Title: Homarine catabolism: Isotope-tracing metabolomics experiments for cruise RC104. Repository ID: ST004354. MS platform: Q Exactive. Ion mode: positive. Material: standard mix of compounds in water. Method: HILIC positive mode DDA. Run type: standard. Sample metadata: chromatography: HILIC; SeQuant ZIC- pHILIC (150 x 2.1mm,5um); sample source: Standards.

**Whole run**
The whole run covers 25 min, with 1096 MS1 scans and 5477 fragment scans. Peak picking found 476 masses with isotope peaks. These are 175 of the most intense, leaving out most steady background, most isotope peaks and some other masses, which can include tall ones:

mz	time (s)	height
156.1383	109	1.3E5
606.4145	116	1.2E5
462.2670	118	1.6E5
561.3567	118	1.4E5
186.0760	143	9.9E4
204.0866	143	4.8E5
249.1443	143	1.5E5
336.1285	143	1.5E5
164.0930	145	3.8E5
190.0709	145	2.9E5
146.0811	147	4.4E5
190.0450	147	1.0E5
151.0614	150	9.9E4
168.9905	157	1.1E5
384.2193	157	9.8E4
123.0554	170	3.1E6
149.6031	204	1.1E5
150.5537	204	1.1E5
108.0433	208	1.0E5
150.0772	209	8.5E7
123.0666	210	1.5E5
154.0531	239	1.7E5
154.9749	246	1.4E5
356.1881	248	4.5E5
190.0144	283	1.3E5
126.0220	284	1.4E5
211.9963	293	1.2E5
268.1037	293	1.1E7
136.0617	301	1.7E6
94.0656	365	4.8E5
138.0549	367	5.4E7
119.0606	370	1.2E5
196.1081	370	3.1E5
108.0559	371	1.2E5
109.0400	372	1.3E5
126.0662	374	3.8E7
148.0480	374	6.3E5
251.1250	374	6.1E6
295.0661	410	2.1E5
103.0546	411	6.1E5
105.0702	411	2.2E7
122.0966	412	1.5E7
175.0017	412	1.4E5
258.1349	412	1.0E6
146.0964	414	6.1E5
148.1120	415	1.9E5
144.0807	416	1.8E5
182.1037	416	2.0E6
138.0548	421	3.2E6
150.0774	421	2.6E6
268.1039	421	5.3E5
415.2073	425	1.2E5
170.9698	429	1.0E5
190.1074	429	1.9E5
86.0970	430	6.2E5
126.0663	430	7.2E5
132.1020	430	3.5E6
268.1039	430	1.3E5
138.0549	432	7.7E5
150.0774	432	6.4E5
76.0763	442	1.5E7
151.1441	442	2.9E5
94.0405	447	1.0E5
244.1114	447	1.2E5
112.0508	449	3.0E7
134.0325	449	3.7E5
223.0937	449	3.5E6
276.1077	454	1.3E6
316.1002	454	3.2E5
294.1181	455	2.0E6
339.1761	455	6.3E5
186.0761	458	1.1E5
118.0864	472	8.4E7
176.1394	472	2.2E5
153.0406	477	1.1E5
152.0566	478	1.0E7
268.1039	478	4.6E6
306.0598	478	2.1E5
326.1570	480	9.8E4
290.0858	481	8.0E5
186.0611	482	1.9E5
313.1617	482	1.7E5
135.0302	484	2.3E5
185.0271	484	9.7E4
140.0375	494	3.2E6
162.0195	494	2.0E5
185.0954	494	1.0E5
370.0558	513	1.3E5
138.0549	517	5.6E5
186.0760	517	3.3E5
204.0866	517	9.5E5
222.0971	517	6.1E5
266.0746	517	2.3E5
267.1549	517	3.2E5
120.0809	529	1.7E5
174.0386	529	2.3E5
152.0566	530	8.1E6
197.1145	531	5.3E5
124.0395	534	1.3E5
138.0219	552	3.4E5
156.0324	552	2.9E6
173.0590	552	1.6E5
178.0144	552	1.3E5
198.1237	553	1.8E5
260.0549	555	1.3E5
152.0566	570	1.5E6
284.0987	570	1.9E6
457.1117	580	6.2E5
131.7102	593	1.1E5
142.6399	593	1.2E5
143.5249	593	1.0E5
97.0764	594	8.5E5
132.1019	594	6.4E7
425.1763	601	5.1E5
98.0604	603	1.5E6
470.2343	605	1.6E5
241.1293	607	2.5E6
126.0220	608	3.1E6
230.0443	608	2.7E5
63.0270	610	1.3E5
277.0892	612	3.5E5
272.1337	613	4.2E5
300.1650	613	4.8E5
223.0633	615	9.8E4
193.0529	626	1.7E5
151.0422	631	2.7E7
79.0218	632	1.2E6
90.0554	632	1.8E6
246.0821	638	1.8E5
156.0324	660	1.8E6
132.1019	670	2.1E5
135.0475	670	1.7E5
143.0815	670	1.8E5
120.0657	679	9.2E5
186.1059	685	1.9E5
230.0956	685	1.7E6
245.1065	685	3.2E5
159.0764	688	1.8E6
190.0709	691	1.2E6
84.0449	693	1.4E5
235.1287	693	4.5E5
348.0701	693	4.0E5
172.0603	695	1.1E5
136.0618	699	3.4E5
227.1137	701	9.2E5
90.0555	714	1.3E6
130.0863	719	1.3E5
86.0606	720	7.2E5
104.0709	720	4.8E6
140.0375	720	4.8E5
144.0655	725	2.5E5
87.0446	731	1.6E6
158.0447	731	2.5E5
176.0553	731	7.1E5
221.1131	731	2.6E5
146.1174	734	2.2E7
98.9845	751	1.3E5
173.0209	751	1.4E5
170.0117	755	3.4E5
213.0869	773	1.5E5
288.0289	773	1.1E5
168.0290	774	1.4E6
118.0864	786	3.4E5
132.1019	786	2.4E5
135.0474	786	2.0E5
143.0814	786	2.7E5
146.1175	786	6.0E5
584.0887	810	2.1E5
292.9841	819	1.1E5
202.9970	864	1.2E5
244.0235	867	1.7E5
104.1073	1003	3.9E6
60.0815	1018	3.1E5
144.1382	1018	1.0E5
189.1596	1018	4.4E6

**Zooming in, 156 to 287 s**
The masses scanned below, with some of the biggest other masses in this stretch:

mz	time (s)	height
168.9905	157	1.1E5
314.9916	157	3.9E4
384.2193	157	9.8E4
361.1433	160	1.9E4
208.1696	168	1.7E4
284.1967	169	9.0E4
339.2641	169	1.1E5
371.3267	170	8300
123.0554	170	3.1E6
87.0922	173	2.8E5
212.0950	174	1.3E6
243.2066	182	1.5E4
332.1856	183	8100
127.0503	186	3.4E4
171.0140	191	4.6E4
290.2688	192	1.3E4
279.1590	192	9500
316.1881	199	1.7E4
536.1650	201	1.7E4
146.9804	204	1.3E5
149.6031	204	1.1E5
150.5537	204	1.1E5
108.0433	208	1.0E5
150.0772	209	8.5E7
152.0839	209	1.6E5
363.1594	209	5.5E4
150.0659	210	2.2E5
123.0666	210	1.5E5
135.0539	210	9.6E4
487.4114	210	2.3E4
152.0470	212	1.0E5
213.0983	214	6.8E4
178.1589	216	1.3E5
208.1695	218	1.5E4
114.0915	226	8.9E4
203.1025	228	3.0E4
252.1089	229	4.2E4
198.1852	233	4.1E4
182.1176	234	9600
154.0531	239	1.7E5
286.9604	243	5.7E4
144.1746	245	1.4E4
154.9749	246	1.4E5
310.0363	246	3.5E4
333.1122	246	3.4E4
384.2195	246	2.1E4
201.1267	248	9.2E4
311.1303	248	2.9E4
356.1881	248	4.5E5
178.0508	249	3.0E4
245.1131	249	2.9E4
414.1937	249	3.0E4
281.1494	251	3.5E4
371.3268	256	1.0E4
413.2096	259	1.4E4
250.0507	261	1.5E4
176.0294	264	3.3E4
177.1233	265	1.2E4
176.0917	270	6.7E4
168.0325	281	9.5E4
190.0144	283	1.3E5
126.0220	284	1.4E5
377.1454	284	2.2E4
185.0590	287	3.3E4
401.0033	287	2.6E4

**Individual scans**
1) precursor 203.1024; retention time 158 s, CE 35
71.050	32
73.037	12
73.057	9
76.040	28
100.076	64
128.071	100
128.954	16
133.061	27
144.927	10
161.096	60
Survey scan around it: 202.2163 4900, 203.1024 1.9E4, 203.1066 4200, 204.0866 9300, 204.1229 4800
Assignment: C8H15N2O4+; most likely C8H14N2O4 as [M+H]+. No structure assigned. Confidence 0.97. Class: Carboxylic acids and derivatives.
Peak assignments:
m/z 71.050 C4H7O+
m/z 76.040 C2H6NO2+
m/z 100.076 C5H10NO+
m/z 128.071 C6H10NO2+
m/z 133.061 C4H9N2O3+
Candidates for C8H14N2O4 [M+H]+, with the chance of each:
CC(C)C(=O)NCC(=O)NCC(=O)O, p=14%
2-[[2-(butanoylamino)acetyl]amino]acetic acid, CCCC(=O)NCC(=O)NCC(=O)O (in silico), p=5%
something else, p=81%

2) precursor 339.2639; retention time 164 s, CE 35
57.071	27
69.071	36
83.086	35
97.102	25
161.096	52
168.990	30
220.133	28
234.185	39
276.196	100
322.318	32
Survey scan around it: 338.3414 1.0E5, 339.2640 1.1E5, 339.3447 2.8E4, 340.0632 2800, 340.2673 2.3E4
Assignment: Formula candidates: C19H35N2O3+, score 0.52. If right, neutral C19H34N2O3, [M+H]+. Under C19H35N2O3+: assigned product ions: 276.196 C17H26NO2+, 234.185 C15H24NO+, 161.096 C11H13O+, 97.102 C7H13+, 83.086 C6H11+, 69.071 C5H9+, 57.071 C4H9+.

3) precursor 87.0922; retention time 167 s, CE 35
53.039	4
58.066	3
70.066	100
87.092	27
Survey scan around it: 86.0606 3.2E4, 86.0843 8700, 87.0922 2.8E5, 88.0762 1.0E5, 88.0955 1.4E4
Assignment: C4H11N2+; most likely C4H10N2 as [M+H]+. No structure assigned. Confidence 0.87.
Peak assignments:
m/z 70.066 C4H8N+
m/z 87.092 precursor

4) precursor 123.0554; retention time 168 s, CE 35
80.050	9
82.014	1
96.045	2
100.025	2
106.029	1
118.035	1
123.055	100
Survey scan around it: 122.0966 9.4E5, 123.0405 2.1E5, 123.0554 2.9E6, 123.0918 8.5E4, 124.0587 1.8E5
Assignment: Best structure, with high confidence: Nicotinamide, NC(=O)c1cccnc1 (C6H6N2O, [M+H]+). Confidence 0.90. Class: Pyridines and derivatives.
Peak assignments:
m/z 80.050 C5H6N+
m/z 96.045 C5H6NO+
m/z 106.029 C6H4NO+
m/z 123.055 precursor
Candidates for C6H6N2O [M+H]+, with the chance of each:
Nicotinamide, NC(=O)c1cccnc1, p=90%
Isonicotinamide, NC(=O)c1ccncc1, p=4%
something else, p=6%

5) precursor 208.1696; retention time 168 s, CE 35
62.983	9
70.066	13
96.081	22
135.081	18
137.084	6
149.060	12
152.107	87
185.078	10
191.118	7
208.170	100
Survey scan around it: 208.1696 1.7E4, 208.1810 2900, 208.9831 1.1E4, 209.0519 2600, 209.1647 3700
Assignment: Best ion formula, uncertain: C13H22NO+. This spectrum alone may not be enough to confirm it. Confidence 0.83.
Peak assignments:
m/z 70.066 C4H8N+
m/z 96.081 C6H10N+
m/z 135.081 C9H11O+
m/z 152.107 C9H14NO+
m/z 208.170 precursor
Candidates for C13H21NO [M+H]+, with the chance of each:
4-[2-(tert-butylamino)ethyl]-2-methylphenol, Cc1cc(CCNC(C)(C)C)ccc1O, p=15%
4-[3-(tert-butylamino)propyl]phenol, CC(C)(C)NCCCc1ccc(O)cc1, p=4%
something else, p=81%

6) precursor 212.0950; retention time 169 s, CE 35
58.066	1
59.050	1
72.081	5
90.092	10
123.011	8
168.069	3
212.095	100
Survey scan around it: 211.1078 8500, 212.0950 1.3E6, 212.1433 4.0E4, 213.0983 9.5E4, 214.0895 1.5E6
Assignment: Ion formula C7H18NO4S+; adduct and structure open. Confidence 1.00. Class: Organic sulfonic acids and derivatives.
Peak assignments:
m/z 58.066 C3H8N+
m/z 59.050 C3H7O+
m/z 72.081 C4H10N+
m/z 90.092 C4H12NO+
m/z 123.011 C3H7O3S+
m/z 168.069 C5H14NO3S+
m/z 212.095 precursor

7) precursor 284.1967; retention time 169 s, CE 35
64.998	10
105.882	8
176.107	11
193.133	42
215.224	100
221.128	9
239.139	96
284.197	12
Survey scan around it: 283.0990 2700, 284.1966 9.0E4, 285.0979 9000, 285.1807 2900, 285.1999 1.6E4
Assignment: Best ion formula, uncertain: C14H26N3O3+. This scan alone may not settle the call. Confidence 0.84.
Peak assignments:
m/z 176.107 C11H14NO+
m/z 193.133 C11H17N2O+
m/z 221.128 C12H17N2O2+
m/z 239.139 C12H19N2O3+
m/z 284.197 precursor

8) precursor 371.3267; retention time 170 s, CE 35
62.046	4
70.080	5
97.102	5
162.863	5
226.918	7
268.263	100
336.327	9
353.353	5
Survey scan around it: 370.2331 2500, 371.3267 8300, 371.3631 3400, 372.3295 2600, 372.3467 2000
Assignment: Formula candidates: C21H43N2O3+, score 0.74. Under C21H43N2O3+: assigned product ions: 268.263 C17H34NO+, 97.102 C7H13+.

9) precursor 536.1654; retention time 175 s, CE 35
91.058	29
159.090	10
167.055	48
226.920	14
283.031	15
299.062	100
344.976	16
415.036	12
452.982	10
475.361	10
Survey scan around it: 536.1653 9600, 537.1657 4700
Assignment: Likely siloxane background ion. Confidence 0.95.

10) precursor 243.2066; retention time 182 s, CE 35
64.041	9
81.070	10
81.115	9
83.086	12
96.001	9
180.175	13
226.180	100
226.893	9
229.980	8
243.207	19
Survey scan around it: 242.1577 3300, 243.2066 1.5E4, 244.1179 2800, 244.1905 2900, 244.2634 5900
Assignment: Best ion formula, uncertain: C13H27N2O2+. Confidence 0.87.
Peak assignments:
m/z 81.070 C6H9+
m/z 83.086 C6H11+
m/z 180.175 C12H22N+
m/z 226.180 C13H24NO2+
m/z 243.207 precursor

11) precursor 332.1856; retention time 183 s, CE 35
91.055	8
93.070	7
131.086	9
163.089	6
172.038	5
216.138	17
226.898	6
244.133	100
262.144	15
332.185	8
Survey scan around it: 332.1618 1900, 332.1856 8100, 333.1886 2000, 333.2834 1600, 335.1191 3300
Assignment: Best ion formula, uncertain: C19H26NO4+. Confidence 0.78.
Peak assignments:
m/z 91.055 C7H7+
m/z 93.070 C7H9+
m/z 131.086 C10H11+
m/z 216.138 C14H18NO+
m/z 244.133 C15H18NO2+
m/z 262.144 C15H20NO3+
m/z 332.185 precursor

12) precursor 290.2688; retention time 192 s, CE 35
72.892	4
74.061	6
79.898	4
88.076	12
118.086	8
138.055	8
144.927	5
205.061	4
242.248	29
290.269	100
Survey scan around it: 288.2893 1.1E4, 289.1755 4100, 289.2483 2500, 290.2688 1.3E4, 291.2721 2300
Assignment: Ion formula C16H36NO3+; adduct and structure open. Confidence 1.00. Class: Organonitrogen compounds.
Peak assignments:
m/z 74.061 C3H8NO+
m/z 88.076 C4H10NO+
m/z 118.086 C5H12NO2+
m/z 242.248 C15H32NO+
m/z 290.269 precursor
Candidates for C16H35NO3 [M+H]+, with the chance of each:
N,N-bis(2-hydroxyethyl)dodecan-1-amine oxide, CCCCCCCCCCCC[N+]([O-])(CCO)CCO, p=34%
something else, p=66%

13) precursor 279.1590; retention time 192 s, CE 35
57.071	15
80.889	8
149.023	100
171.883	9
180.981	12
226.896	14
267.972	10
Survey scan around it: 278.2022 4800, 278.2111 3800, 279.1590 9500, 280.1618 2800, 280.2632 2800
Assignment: C16H23O4+; most likely C16H22O4 as [M+H]+. No structure assigned. Confidence 0.95. Class: Benzene and substituted derivatives.
Peak assignments:
m/z 57.071 C4H9+
m/z 149.023 C8H5O3+

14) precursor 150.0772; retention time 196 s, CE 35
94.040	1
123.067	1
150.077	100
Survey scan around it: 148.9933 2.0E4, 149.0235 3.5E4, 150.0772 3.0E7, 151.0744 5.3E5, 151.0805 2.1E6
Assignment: Tentatively CNc1ncnc2nc[nH]c12 (C6H7N5, [M+H]+). Confidence 0.57.
Peak assignments:
m/z 94.040 C4H4N3+
m/z 123.067 C5H7N4+
m/z 150.077 precursor
Candidates for C6H7N5 [M+H]+, with the chance of each:
CNc1ncnc2nc[nH]c12, p=57%
3-methyladenine, Cn1cnc(N)c2ncnc1-2, p=8%
something else, p=35%

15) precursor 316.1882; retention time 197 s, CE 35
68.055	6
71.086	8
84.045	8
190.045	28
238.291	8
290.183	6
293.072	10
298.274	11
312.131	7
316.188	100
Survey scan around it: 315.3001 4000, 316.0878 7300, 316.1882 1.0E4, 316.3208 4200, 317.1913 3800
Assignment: Small ions: 84.045 C4H6NO+, 71.086 C5H11+. Often a marker: 84.045 (glutamate or glutamine fragment); isomers are possible. The spectrum may be mixed.

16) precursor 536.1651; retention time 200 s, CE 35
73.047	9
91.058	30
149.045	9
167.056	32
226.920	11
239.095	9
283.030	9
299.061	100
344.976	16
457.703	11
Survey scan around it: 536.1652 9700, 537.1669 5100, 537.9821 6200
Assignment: Likely siloxane background ion. Confidence 0.95.

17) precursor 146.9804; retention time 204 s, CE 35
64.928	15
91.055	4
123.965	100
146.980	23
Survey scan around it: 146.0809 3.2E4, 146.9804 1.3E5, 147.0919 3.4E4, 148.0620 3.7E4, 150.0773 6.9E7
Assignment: Likely inorganic or metal-containing ion. Confidence 0.80.

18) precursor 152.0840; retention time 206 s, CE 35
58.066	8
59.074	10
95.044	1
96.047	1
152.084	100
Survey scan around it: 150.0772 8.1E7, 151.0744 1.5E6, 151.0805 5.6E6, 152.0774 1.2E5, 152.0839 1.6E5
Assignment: Best ion formula, uncertain: C6H8N5+. What was isolated is the M+2 isotope of that ion. The spectrum may be mixed.

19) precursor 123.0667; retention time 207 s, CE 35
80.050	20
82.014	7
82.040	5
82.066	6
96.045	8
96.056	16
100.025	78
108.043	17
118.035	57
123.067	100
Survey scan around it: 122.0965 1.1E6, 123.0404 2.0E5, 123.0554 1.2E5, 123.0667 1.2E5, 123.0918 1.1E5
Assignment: Comes out with scan 14, whose fragments include this mass, so it may be a piece broken off in the ion source. Going by this scan only: Ion formula C5H7N4+; adduct and structure open. May be an in-source fragment. The spectrum may be mixed.

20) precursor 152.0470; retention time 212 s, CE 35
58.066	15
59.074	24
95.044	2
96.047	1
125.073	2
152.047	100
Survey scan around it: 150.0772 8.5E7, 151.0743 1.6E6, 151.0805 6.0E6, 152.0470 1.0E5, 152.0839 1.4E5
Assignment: Tentatively Caprolactam, OC1=NCCCCC1 (C6H11NO, [M+K]+). This ion alone may not settle the call. Confidence 0.66. The spectrum may be mixed.
Peak assignments:
m/z 58.066 C3H8N+
m/z 152.047 precursor

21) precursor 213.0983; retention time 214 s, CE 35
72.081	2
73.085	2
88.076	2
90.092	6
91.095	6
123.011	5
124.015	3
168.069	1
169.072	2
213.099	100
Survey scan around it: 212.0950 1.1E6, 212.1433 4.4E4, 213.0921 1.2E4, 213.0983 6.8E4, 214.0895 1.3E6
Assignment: Ion formula C7H18NO4S+; adduct and structure open. Confidence 0.98. Class: Organic sulfonic acids and derivatives. What was isolated is the M+1 isotope of that ion.

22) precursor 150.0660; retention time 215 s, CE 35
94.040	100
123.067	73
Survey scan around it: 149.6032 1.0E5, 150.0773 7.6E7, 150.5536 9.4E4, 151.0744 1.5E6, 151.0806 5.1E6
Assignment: Best ion formula, uncertain: C7H8N3O+. This ion alone may not settle the call. Confidence 0.68. The spectrum may be mixed.
Peak assignments:
m/z 94.040 C4H4N3+

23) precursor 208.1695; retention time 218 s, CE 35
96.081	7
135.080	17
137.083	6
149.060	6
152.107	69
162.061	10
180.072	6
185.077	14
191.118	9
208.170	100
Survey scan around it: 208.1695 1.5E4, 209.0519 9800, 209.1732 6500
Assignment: Losses from the precursor: C4H8 to 152.107. Small ions: 152.107 C9H14NO+, 96.081 C6H10N+.

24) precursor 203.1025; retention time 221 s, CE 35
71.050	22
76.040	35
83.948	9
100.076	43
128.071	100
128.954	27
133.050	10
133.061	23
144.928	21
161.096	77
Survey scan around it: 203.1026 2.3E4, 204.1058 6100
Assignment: Losses from the precursor: C2H5NO2 to 128.071. Small ions: 133.050 C5H9O4+, 128.071 C6H10NO2+, 100.076 C5H10NO+, 76.040 C2H6NO2+.

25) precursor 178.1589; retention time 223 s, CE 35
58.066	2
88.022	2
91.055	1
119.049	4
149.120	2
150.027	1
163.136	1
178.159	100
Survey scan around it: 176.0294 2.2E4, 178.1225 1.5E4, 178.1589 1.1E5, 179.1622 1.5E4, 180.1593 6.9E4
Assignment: Best ion formula, uncertain: C12H20N+.

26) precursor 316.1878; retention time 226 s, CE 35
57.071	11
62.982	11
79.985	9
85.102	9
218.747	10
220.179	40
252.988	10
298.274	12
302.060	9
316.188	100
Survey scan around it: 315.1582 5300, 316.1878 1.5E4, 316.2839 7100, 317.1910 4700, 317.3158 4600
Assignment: Small ions: 85.102 C6H13+.

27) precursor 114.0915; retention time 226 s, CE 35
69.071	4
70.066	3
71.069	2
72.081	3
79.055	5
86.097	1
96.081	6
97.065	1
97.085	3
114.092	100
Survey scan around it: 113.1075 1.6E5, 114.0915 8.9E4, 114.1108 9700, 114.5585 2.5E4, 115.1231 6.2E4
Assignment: C6H12NO+; most likely C6H11NO as [M+H]+. No structure assigned. Confidence 0.77.
Peak assignments:
m/z 69.071 C5H9+
m/z 70.066 C4H8N+
m/z 72.081 C4H10N+
m/z 79.055 C6H7+
m/z 86.097 C5H12N+
m/z 96.081 C6H10N+
m/z 97.065 C6H9O+
m/z 114.092 precursor
Candidates for C6H13NO2 [M+H-H2O]+, with the chance of each:
Aminocaproic acid, NCCCCCC(=O)O, p=8%
Leucine, CC(C)CC(N)C(=O)O, p=3%
something else, p=89%

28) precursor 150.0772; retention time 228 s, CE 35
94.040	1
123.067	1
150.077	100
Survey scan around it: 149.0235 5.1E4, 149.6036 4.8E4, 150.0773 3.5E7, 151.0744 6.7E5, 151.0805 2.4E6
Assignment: Tentatively CNc1ncnc2nc[nH]c12 (C6H7N5, [M+H]+). Confidence 0.57.
Peak assignments:
m/z 94.040 C4H4N3+
m/z 123.067 C5H7N4+
m/z 150.077 precursor
Candidates for C6H7N5 [M+H]+, with the chance of each:
CNc1ncnc2nc[nH]c12, p=57%
3-methyladenine, Cn1cnc(N)c2ncnc1-2, p=8%
something else, p=35%

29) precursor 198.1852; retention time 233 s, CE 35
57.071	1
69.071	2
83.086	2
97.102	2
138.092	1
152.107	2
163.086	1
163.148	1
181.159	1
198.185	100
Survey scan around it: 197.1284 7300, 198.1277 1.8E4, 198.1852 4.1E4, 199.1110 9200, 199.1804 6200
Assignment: Ion formula C12H24NO+; adduct and structure open. Confidence 0.95.
Peak assignments:
m/z 57.071 C4H9+
m/z 69.071 C5H9+
m/z 83.086 C6H11+
m/z 97.102 C7H13+
m/z 163.148 C12H19+
m/z 181.159 C12H21O+
m/z 198.185 precursor

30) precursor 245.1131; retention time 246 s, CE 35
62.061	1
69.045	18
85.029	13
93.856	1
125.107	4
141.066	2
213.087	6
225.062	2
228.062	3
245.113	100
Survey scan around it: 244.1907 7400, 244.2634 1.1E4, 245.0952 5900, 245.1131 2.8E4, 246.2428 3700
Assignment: Best ion formula, uncertain: C10H17N2O5+. Confidence 0.65.
Peak assignments:
m/z 62.061 C2H8NO+
m/z 69.045 C3H5N2+
m/z 85.029 C4H5O2+
m/z 125.107 C7H13N2+
m/z 141.066 C6H9N2O2+
m/z 213.087 C9H13N2O4+
m/z 245.113 precursor

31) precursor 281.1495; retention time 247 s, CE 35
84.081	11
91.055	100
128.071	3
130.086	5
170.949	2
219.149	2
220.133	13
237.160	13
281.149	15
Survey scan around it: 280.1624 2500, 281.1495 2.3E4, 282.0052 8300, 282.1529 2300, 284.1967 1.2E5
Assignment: C14H21N2O4+; most likely C14H20N2O4 as [M+H]+. No structure assigned. Confidence 0.99. Class: Benzene and substituted derivatives.
Peak assignments:
m/z 84.081 C5H10N+
m/z 91.055 C7H7+
m/z 130.086 C6H12NO2+
m/z 220.133 C13H18NO2+
m/z 237.160 C13H21N2O2+
m/z 281.149 precursor
Candidates for C14H20N2O4 [M+H]+, with the chance of each:
Z-Lys-OH, NCCCCC(NC(=O)OCc1ccccc1)C(=O)O, p=19%
N6-(Benzyloxycarbonyl)-lysine(ZLys), NC(CCCCNC(=O)OCc1ccccc1)C(=O)O, p=10%
something else, p=71%

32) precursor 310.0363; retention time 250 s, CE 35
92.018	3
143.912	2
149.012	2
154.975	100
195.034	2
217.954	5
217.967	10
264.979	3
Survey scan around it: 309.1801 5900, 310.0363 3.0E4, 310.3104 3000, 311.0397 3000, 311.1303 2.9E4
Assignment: Likely inorganic or metal-containing ion. Confidence 0.65.

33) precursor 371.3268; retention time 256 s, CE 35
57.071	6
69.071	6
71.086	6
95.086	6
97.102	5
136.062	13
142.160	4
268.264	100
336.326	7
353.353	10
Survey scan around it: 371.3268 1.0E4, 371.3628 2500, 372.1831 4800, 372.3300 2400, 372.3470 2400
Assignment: Ion formula C21H43N2O3+; adduct and structure open. Confidence 0.97.
Peak assignments:
m/z 57.071 C4H9+
m/z 69.071 C5H9+
m/z 71.086 C5H11+
m/z 95.086 C7H11+
m/z 97.102 C7H13+
m/z 142.160 C9H20N+
m/z 268.264 C17H34NO+

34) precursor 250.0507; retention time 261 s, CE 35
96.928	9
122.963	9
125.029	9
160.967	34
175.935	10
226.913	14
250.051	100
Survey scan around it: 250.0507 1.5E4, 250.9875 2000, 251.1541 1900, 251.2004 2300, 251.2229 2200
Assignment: Likely inorganic or metal-containing ion. Confidence 0.65.

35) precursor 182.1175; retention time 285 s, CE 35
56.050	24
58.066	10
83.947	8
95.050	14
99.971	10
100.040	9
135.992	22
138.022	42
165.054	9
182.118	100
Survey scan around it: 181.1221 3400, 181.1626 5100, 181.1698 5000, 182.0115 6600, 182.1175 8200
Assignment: Best ion formula, uncertain: C10H16NO2+. The spectrum may be mixed.

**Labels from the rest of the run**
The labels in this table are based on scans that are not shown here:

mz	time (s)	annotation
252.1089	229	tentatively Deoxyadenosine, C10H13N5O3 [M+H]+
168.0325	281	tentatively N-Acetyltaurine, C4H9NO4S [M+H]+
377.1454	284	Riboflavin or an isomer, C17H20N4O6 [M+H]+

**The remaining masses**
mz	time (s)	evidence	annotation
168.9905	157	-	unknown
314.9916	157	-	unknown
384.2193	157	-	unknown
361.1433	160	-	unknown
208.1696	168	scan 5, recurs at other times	tentatively C13H22NO+ (perhaps background, or a peak's tail)
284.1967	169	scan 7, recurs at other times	tentatively C14H26N3O3+ (perhaps background, or a peak's tail)
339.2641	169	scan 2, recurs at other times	unknown (perhaps background, or a peak's tail)
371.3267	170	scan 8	unknown
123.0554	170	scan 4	Nicotinamide, C6H6N2O [M+H]+
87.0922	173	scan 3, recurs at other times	probably C4H10N2 [M+H]+ (perhaps background, or a peak's tail)
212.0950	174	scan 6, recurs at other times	C7H18NO4S+ (perhaps background, or a peak's tail)
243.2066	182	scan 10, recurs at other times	tentatively C13H27N2O2+ (perhaps background, or a peak's tail)
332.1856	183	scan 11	tentatively C19H26NO4+
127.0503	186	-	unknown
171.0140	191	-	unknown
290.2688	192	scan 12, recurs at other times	C16H36NO3+ (perhaps background, or a peak's tail)
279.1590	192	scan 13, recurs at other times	probably C16H22O4 [M+H]+ (perhaps background, or a peak's tail)
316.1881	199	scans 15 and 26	unknown
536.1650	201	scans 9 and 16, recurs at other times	probably a siloxane background ion (perhaps background, or a peak's tail)
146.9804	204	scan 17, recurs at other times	probably an inorganic or metal-containing ion (perhaps background, or a peak's tail)
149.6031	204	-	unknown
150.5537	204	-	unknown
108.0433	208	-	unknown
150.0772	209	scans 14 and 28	tentatively CNc1ncnc2nc[nH]c12, C6H7N5 [M+H]+
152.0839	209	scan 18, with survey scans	probably an isotope peak of 150.0772
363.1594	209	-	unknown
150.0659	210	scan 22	tentatively C7H8N3O+ (the spectrum may be mixed)
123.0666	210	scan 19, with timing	C5H7N4+, probably an in-source fragment of the molecule that gives 150.0772 (tentatively CNc1ncnc2nc[nH]c12)
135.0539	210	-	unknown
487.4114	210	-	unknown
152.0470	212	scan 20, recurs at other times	tentatively Caprolactam, C6H11NO [M+K]+ (the spectrum may be mixed), usually a lab contaminant (perhaps background, or a peak's tail)
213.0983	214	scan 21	perhaps an isotope peak of C7H18NO4S+
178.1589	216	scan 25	tentatively C12H20N+
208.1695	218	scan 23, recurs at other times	unknown (perhaps background, or a peak's tail)
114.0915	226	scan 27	probably C6H11NO [M+H]+
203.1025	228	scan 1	probably C8H14N2O4 [M+H]+
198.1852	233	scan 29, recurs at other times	C12H24NO+ (perhaps background, or a peak's tail)
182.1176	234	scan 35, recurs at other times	tentatively C10H16NO2+ (the spectrum may be mixed) (perhaps background, or a peak's tail)
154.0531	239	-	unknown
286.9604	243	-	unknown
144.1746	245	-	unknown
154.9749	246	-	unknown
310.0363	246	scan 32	probably an inorganic or metal-containing ion
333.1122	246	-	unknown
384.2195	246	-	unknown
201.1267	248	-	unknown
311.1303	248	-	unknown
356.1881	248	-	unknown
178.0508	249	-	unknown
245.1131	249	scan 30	tentatively C10H17N2O5+
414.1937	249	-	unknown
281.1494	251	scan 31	probably C14H20N2O4 [M+H]+
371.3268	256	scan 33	C21H43N2O3+
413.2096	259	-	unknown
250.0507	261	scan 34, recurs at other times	probably an inorganic or metal-containing ion (perhaps background, or a peak's tail)
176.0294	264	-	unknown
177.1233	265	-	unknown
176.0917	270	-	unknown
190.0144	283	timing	probably [M+Na]+ of the molecule that gives 168.0325 (tentatively N-Acetyltaurine)
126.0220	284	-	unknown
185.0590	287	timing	probably [M+NH4]+ of the molecule that gives 168.0325 (tentatively N-Acetyltaurine)
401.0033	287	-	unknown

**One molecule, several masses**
- At 209 s, 2 masses probably come from one molecule, tentatively CNc1ncnc2nc[nH]c12 (C6H7N5): 150.0772 [M+H]+ and 123.0666 fragment.
- At 281 s, 3 masses probably come from one molecule, tentatively N-Acetyltaurine (C4H9NO4S): 168.0325 [M+H]+, 190.0144 [M+Na]+ and 185.0590 [M+NH4]+.